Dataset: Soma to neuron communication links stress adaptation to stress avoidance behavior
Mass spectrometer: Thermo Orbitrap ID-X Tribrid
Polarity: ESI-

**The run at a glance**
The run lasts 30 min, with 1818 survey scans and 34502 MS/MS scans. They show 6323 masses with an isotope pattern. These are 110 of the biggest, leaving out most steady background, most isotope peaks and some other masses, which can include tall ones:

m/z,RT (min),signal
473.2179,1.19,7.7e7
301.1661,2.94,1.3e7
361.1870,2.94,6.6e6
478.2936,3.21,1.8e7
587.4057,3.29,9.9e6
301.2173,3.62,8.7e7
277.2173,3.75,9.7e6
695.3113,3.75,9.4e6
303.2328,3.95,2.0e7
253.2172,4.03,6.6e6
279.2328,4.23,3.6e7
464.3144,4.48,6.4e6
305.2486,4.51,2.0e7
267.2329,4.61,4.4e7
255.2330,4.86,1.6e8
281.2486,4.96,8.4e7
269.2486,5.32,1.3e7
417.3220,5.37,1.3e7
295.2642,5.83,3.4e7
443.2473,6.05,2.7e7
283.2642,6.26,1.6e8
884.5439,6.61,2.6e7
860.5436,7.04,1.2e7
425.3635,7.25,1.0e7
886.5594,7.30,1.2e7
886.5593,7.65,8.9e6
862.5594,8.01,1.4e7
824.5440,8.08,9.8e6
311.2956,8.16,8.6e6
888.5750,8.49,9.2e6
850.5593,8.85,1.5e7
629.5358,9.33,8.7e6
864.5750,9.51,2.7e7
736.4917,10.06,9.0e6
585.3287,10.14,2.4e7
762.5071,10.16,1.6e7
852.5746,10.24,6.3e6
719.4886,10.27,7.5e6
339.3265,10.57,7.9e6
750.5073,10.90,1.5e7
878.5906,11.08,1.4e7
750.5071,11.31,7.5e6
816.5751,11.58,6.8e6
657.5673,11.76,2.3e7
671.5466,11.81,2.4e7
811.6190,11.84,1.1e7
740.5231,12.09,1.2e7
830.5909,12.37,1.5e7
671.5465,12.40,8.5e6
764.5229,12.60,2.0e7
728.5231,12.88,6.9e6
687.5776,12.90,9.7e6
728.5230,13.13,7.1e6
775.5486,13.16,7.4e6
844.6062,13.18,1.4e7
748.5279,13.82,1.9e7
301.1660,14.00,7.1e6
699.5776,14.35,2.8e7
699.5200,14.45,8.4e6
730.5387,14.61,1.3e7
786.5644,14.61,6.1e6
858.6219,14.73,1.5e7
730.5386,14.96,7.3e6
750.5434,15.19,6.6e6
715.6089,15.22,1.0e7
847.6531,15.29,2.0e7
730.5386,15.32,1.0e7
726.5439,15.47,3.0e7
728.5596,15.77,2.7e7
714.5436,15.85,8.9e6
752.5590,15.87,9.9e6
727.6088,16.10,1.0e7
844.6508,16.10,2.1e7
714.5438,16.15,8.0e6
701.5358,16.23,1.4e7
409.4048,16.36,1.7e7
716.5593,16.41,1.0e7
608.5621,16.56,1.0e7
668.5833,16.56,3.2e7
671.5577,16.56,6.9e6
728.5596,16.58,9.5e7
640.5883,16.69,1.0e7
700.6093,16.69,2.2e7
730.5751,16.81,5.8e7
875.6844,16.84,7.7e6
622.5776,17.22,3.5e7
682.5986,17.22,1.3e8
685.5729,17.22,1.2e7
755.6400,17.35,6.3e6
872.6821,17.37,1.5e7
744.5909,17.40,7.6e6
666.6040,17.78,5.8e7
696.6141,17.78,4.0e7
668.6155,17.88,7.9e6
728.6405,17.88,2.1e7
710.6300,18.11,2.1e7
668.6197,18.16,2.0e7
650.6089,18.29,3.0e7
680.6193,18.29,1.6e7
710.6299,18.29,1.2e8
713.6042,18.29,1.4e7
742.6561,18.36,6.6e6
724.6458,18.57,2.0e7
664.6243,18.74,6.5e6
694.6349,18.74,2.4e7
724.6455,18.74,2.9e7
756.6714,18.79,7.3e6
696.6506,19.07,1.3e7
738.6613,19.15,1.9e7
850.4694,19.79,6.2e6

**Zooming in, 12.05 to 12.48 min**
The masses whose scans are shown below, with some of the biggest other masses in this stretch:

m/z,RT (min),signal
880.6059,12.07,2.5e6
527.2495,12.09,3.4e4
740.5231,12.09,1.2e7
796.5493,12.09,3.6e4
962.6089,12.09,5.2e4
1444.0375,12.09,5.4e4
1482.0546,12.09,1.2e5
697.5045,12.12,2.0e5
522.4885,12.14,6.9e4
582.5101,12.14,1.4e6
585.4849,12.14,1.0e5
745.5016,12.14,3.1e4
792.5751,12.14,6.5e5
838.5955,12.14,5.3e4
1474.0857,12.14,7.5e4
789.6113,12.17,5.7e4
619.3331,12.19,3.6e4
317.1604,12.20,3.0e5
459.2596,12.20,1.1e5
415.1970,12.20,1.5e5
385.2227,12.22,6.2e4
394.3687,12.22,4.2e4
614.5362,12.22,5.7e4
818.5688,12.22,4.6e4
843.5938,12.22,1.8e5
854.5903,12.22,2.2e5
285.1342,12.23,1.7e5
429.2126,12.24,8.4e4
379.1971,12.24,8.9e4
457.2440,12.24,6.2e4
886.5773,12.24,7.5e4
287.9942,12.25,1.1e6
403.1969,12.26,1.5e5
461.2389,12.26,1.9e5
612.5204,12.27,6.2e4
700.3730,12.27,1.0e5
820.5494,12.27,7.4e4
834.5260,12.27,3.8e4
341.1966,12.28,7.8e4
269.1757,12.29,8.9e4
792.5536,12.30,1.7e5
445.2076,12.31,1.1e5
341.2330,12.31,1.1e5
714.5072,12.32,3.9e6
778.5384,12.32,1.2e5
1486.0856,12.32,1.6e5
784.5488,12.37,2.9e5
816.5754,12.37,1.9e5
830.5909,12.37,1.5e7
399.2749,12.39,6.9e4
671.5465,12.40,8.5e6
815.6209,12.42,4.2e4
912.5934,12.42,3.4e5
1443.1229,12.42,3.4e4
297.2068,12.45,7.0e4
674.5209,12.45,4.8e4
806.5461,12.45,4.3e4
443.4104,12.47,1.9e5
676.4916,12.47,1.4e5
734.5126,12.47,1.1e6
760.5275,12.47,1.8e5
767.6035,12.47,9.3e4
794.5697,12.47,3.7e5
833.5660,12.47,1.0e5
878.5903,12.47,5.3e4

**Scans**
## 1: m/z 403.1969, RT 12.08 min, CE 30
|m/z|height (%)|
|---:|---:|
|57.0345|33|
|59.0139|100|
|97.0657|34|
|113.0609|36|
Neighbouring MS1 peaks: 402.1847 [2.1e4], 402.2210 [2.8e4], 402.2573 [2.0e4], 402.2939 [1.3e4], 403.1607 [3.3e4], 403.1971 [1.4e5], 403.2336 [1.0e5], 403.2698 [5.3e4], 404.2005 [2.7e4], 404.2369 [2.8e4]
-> Composition C19H31O9-; not identified further.
Peak formulas, by exact mass: 113.0609 C6H9O2- | 97.0657 C6H9O- | 59.0139 C2H3O2- | 57.0345 C3H5O-

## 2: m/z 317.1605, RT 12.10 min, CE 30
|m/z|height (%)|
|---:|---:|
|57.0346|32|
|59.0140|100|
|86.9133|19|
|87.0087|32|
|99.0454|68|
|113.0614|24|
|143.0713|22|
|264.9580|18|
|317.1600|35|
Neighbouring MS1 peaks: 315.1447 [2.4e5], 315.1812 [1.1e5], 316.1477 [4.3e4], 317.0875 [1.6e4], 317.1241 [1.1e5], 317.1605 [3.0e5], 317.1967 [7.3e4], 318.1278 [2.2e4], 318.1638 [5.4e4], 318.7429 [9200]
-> Composition C15H25O7-; not identified further.
Peak formulas, by exact mass: 317.1600 C15H25O7- (precursor) | 143.0713 C7H11O3- | 113.0614 C6H9O2- | 99.0454 C5H7O2- | 87.0087 C3H3O3- | 59.0140 C2H3O2- | 57.0346 C3H5O-

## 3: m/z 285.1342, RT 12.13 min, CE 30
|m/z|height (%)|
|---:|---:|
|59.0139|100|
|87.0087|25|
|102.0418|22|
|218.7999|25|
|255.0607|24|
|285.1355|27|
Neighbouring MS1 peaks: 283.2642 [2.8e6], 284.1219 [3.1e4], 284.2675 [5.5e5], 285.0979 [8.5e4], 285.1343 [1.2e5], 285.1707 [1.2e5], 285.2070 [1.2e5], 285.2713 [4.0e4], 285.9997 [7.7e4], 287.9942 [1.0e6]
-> Best ion formula, uncertain: C14H21O6-. The spectrum may be mixed.
Peak formulas, by exact mass: 285.1355 C14H21O6- (precursor) | 87.0087 C3H3O3- | 59.0139 C2H3O2-

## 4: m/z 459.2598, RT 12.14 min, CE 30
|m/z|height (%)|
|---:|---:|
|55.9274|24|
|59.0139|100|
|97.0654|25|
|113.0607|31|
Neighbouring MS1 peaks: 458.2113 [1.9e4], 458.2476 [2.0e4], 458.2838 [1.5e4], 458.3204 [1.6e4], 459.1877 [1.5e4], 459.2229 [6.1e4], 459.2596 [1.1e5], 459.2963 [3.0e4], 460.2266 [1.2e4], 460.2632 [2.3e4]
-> Best ion formula, uncertain: C23H39O9-.
Peak formulas, by exact mass: 113.0607 C6H9O2- | 97.0654 C6H9O- | 59.0139 C2H3O2-

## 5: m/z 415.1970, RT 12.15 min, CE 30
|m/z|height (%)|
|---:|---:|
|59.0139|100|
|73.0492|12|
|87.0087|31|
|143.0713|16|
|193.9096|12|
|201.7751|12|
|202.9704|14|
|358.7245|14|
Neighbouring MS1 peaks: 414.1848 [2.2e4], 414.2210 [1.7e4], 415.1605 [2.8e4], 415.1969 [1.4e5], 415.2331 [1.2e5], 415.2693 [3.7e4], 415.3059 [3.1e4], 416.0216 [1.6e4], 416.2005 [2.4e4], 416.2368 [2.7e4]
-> Best ion formula, uncertain: C20H31O9-. The spectrum may be mixed.
Peak formulas, by exact mass: 143.0713 C7H11O3- | 87.0087 C3H3O3- | 59.0139 C2H3O2-

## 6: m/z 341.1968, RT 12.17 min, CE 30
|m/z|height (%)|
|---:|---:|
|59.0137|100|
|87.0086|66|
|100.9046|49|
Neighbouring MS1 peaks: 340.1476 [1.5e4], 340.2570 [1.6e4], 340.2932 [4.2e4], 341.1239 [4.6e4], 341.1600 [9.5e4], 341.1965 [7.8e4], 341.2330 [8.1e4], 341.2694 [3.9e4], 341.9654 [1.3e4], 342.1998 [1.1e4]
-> Best ion formula, uncertain: C18H29O6-. The spectrum may be mixed.
Peak formulas, by exact mass: 87.0086 C3H3O3- | 59.0137 C2H3O2-

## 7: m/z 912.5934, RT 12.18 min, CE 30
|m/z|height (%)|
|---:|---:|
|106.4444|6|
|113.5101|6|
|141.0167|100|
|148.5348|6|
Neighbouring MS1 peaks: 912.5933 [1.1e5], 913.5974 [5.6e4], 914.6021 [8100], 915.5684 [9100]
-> Best ion formula, uncertain: C49H87NO12P-. This ion alone may not settle the call. Much of the strong signal is not assigned to this ion.

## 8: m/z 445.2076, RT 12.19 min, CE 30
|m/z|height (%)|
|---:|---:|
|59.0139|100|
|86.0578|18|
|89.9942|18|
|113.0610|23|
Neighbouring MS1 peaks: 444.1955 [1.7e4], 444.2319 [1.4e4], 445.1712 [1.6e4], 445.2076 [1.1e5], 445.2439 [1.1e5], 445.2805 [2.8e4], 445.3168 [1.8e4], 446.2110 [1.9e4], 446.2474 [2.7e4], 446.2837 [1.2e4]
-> Best ion formula, uncertain: C21H33O10-. A better scan would help confirm this. The spectrum may be mixed.
Peak formulas, by exact mass: 113.0610 C6H9O2- | 59.0139 C2H3O2-

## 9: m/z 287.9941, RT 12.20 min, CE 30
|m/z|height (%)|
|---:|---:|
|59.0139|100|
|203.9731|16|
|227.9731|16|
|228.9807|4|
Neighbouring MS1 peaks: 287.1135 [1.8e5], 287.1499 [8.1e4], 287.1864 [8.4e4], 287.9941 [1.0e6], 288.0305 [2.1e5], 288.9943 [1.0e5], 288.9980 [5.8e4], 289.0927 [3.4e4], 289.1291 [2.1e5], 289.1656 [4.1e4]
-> Losses from the precursor: C2H4O2 to 227.9731. Tentative formulas, best first: C8H8N3O5P2-, score 0.67. The first would be C8H9N3O5P2 as [M-H]-. Under C8H8N3O5P2-: fragments: 227.9731 C6H4N3O3P2-, 203.9731 C4H4N3O3P2-, 59.0139 C2H3O2-.

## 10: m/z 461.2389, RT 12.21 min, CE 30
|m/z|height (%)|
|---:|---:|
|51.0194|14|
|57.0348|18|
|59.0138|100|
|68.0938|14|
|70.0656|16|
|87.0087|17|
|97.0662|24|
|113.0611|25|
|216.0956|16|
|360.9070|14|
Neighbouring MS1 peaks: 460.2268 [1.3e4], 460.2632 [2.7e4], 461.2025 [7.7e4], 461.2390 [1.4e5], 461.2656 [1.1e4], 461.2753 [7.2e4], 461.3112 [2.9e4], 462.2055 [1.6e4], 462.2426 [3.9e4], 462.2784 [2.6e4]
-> Best ion formula, uncertain: C22H37O10-. The spectrum may be mixed.
Peak formulas, by exact mass: 113.0611 C6H9O2- | 97.0662 C6H9O- | 87.0087 C3H3O3- | 59.0138 C2H3O2- | 57.0348 C3H5O-

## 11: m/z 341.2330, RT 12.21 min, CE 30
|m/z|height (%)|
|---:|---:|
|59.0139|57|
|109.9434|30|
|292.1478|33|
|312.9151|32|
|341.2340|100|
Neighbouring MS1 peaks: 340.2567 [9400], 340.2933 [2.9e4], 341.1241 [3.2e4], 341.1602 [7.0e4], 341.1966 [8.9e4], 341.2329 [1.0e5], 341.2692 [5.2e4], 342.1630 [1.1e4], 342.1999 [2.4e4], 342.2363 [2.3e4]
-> Best ion formula, uncertain: C19H33O5-. The spectrum may be mixed.

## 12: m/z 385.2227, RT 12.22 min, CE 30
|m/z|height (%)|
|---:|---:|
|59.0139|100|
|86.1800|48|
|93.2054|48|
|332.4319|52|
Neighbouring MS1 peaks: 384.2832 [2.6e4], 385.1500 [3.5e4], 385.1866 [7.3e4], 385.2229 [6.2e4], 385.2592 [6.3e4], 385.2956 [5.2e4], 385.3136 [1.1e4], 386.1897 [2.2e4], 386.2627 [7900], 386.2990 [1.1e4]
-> Best ion formula, uncertain: C20H33O7-. A better scan would help confirm this. The spectrum may be mixed.

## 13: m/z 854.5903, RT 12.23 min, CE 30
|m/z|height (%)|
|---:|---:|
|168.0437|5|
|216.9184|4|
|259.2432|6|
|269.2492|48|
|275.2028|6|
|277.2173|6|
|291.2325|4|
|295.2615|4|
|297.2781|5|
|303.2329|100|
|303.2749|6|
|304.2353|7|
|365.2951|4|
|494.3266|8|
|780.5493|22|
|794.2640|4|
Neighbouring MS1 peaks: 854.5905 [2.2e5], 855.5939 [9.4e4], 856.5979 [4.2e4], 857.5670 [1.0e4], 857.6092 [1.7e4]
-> Ion C47H85NO10P-, likely [M+CH3COO]- of C45H82NO8P; structure open. Class: Glycerophospholipids.
Peak formulas, by exact mass: 494.3266 C24H49NO7P- | 303.2329 C20H31O2- | 277.2173 C18H29O2- | 269.2492 C17H33O2- | 259.2432 C19H31- | 168.0437 C4H11NO4P-

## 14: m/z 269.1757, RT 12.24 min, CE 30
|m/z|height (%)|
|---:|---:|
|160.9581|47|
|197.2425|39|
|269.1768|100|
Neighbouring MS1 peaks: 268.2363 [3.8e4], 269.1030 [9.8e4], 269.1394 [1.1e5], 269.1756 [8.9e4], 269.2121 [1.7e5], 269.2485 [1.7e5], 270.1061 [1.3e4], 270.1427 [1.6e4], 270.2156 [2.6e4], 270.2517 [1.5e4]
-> Best ion formula, uncertain: C15H25O4-. A better scan would help confirm this. The spectrum may be mixed.

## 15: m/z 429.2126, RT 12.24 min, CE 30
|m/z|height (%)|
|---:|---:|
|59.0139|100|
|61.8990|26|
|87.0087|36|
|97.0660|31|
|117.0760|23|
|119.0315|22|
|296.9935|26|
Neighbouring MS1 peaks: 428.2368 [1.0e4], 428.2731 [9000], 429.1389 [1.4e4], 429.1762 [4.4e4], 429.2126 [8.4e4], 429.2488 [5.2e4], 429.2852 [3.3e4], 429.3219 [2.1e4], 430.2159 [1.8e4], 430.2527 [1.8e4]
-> Best ion formula, uncertain: C21H33O9-. The spectrum may be mixed.
Peak formulas, by exact mass: 97.0660 C6H9O- | 87.0087 C3H3O3- | 59.0139 C2H3O2-

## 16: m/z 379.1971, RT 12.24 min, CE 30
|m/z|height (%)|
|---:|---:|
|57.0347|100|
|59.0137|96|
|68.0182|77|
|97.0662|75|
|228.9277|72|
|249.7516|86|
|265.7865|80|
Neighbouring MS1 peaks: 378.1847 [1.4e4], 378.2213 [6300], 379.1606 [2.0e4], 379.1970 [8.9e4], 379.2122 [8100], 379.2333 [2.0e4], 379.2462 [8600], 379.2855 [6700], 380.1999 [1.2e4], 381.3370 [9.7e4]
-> Best ion formula, uncertain: C17H31O9-. A better scan would help confirm this. Much of the strong signal is not assigned to this ion.

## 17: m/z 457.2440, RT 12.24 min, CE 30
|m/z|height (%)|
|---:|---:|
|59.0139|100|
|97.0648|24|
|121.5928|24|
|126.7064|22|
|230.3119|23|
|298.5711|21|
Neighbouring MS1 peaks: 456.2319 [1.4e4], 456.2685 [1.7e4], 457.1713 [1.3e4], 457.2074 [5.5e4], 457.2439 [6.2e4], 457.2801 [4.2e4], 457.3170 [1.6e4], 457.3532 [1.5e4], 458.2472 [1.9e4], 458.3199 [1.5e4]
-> Best ion formula, uncertain: C23H37O9-. A better scan would help confirm this. The spectrum may be mixed.

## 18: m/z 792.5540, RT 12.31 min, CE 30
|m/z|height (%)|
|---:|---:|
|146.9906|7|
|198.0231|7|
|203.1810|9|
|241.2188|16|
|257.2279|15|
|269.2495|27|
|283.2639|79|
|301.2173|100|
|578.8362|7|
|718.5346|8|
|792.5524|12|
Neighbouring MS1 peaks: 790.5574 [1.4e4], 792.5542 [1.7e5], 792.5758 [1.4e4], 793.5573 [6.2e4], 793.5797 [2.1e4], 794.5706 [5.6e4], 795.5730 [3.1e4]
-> Ion C45H79NO8P-, likely [M-H]- of C45H80NO8P; structure open. Class: Glycerophospholipids.
Peak formulas, by exact mass: 792.5524 C45H79NO8P- (precursor) | 301.2173 C20H29O2- | 283.2639 C18H35O2- | 269.2495 C17H33O2- | 257.2279 C19H29- | 203.1810 C15H23-

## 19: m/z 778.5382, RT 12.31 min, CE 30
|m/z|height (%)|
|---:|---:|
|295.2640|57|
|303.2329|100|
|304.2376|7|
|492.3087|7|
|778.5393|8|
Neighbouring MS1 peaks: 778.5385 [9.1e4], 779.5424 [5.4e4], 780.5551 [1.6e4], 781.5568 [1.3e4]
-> Ion C44H77NO8P-, likely [M-H]- of C44H78NO8P; structure open. Class: Glycerophospholipids.
Peak formulas, by exact mass: 778.5393 C44H77NO8P- (precursor) | 492.3087 C24H47NO7P- | 303.2329 C20H31O2- | 295.2640 C19H35O2-

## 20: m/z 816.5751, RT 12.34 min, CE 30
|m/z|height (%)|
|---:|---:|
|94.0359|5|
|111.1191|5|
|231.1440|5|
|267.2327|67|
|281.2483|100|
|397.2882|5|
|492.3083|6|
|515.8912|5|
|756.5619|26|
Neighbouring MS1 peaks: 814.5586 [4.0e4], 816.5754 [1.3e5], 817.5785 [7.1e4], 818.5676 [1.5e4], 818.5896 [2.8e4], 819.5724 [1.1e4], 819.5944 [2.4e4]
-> Ion C44H83NO10P-, likely [M+HCOO]- of C43H82NO8P; structure open. Class: Glycerophospholipids.
Peak formulas, by exact mass: 492.3083 C24H47NO7P- | 397.2882 C23H42O3P- | 281.2483 C18H33O2- | 267.2327 C17H31O2-

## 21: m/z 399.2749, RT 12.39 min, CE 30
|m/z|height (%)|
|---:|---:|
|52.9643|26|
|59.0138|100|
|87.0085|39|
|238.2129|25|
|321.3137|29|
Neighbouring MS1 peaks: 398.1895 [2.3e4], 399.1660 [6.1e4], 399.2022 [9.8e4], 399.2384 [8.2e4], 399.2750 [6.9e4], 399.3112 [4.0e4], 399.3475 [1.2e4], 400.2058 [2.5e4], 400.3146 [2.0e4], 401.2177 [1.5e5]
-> Composition C22H39O6-; not identified further.
Peak formulas, by exact mass: 87.0085 C3H3O3- | 59.0138 C2H3O2-

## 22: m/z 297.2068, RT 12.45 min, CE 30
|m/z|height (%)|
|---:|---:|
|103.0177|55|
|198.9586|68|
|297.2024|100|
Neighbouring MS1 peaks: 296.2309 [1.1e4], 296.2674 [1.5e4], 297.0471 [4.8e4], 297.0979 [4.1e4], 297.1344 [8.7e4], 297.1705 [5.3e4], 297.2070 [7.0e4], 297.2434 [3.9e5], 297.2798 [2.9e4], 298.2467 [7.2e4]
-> Best ion formula, uncertain: C17H29O4-. This ion alone may not settle the call. The spectrum may be mixed.

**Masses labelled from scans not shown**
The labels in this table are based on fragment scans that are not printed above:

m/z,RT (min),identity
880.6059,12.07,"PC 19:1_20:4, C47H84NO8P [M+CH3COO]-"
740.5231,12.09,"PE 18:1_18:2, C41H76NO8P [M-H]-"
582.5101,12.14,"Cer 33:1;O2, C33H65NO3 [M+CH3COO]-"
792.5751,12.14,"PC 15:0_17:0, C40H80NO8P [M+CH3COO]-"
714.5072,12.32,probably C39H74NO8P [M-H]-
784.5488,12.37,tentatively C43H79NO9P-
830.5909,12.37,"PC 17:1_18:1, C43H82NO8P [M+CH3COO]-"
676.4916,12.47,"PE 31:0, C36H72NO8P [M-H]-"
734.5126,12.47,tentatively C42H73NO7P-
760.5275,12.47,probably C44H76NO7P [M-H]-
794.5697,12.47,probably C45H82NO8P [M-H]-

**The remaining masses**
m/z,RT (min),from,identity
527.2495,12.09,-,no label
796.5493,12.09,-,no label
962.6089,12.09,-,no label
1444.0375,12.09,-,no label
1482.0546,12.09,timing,probably [2M-H]- of the molecule that gives 740.5231 (PE 18:1_18:2)
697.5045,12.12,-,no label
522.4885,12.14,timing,probably [M-H]- of the molecule that gives 582.5101 (Cer 33:1;O2)
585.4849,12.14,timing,probably [M+NO3]- of the molecule that gives 582.5101 (Cer 33:1;O2)
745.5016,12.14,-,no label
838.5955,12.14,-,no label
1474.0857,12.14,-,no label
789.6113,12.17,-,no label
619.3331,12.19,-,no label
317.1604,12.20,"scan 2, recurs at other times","C15H25O7- (perhaps background, or a peak's tail)"
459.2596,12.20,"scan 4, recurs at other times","tentatively C23H39O9- (perhaps background, or a peak's tail)"
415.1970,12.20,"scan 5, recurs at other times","tentatively C20H31O9- (the spectrum may be mixed) (perhaps background, or a peak's tail)"
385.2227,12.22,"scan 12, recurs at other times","tentatively C20H33O7- (the spectrum may be mixed) (perhaps background, or a peak's tail)"
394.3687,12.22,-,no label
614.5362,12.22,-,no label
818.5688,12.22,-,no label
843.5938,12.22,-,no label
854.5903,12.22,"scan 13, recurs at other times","probably C45H82NO8P [M+CH3COO]- (perhaps background, or a peak's tail)"
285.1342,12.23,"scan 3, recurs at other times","tentatively C14H21O6- (the spectrum may be mixed) (perhaps background, or a peak's tail)"
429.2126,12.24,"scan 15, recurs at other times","tentatively C21H33O9- (the spectrum may be mixed) (perhaps background, or a peak's tail)"
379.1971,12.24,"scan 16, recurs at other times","tentatively C17H31O9- (the spectrum may be mixed) (perhaps background, or a peak's tail)"
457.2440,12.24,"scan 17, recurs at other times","tentatively C23H37O9- (the spectrum may be mixed) (perhaps background, or a peak's tail)"
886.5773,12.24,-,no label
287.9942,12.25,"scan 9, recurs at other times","no label (perhaps background, or a peak's tail)"
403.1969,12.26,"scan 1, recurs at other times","C19H31O9- (perhaps background, or a peak's tail)"
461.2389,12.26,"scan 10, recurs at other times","tentatively C22H37O10- (the spectrum may be mixed) (perhaps background, or a peak's tail)"
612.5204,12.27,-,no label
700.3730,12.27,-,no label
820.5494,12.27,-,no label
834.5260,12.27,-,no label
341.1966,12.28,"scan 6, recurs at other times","tentatively C18H29O6- (the spectrum may be mixed) (perhaps background, or a peak's tail)"
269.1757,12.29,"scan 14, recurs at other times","tentatively C15H25O4- (the spectrum may be mixed) (perhaps background, or a peak's tail)"
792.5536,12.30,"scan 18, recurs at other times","probably C45H80NO8P [M-H]- (perhaps background, or a peak's tail)"
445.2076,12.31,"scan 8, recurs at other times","tentatively C21H33O10- (the spectrum may be mixed) (perhaps background, or a peak's tail)"
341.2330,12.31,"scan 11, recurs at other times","tentatively C19H33O5- (the spectrum may be mixed) (perhaps background, or a peak's tail)"
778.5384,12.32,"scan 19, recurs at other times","probably C44H78NO8P [M-H]- (perhaps background, or a peak's tail)"
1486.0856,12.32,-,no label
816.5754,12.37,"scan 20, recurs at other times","probably C43H82NO8P [M+HCOO]- (perhaps background, or a peak's tail)"
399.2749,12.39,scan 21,C22H39O6-
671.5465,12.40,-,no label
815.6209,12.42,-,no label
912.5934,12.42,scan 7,tentatively C49H87NO12P- (the spectrum may be mixed)
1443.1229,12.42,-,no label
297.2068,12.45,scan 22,tentatively C17H29O4- (the spectrum may be mixed)
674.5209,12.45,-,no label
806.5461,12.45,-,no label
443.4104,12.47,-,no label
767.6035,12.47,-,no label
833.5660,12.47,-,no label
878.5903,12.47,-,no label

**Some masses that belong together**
- At 12.09 min, 2 masses probably come from one molecule, PE 18:1_18:2 (C41H76NO8P): 740.5231 [M-H]- and 1482.0546 [2M-H]-.
- At 12.14 min, 3 masses probably come from one molecule, Cer 33:1;O2 (C33H65NO3): 582.5101 [M+CH3COO]-, 522.4885 [M-H]- and 585.4849 [M+NO3]-.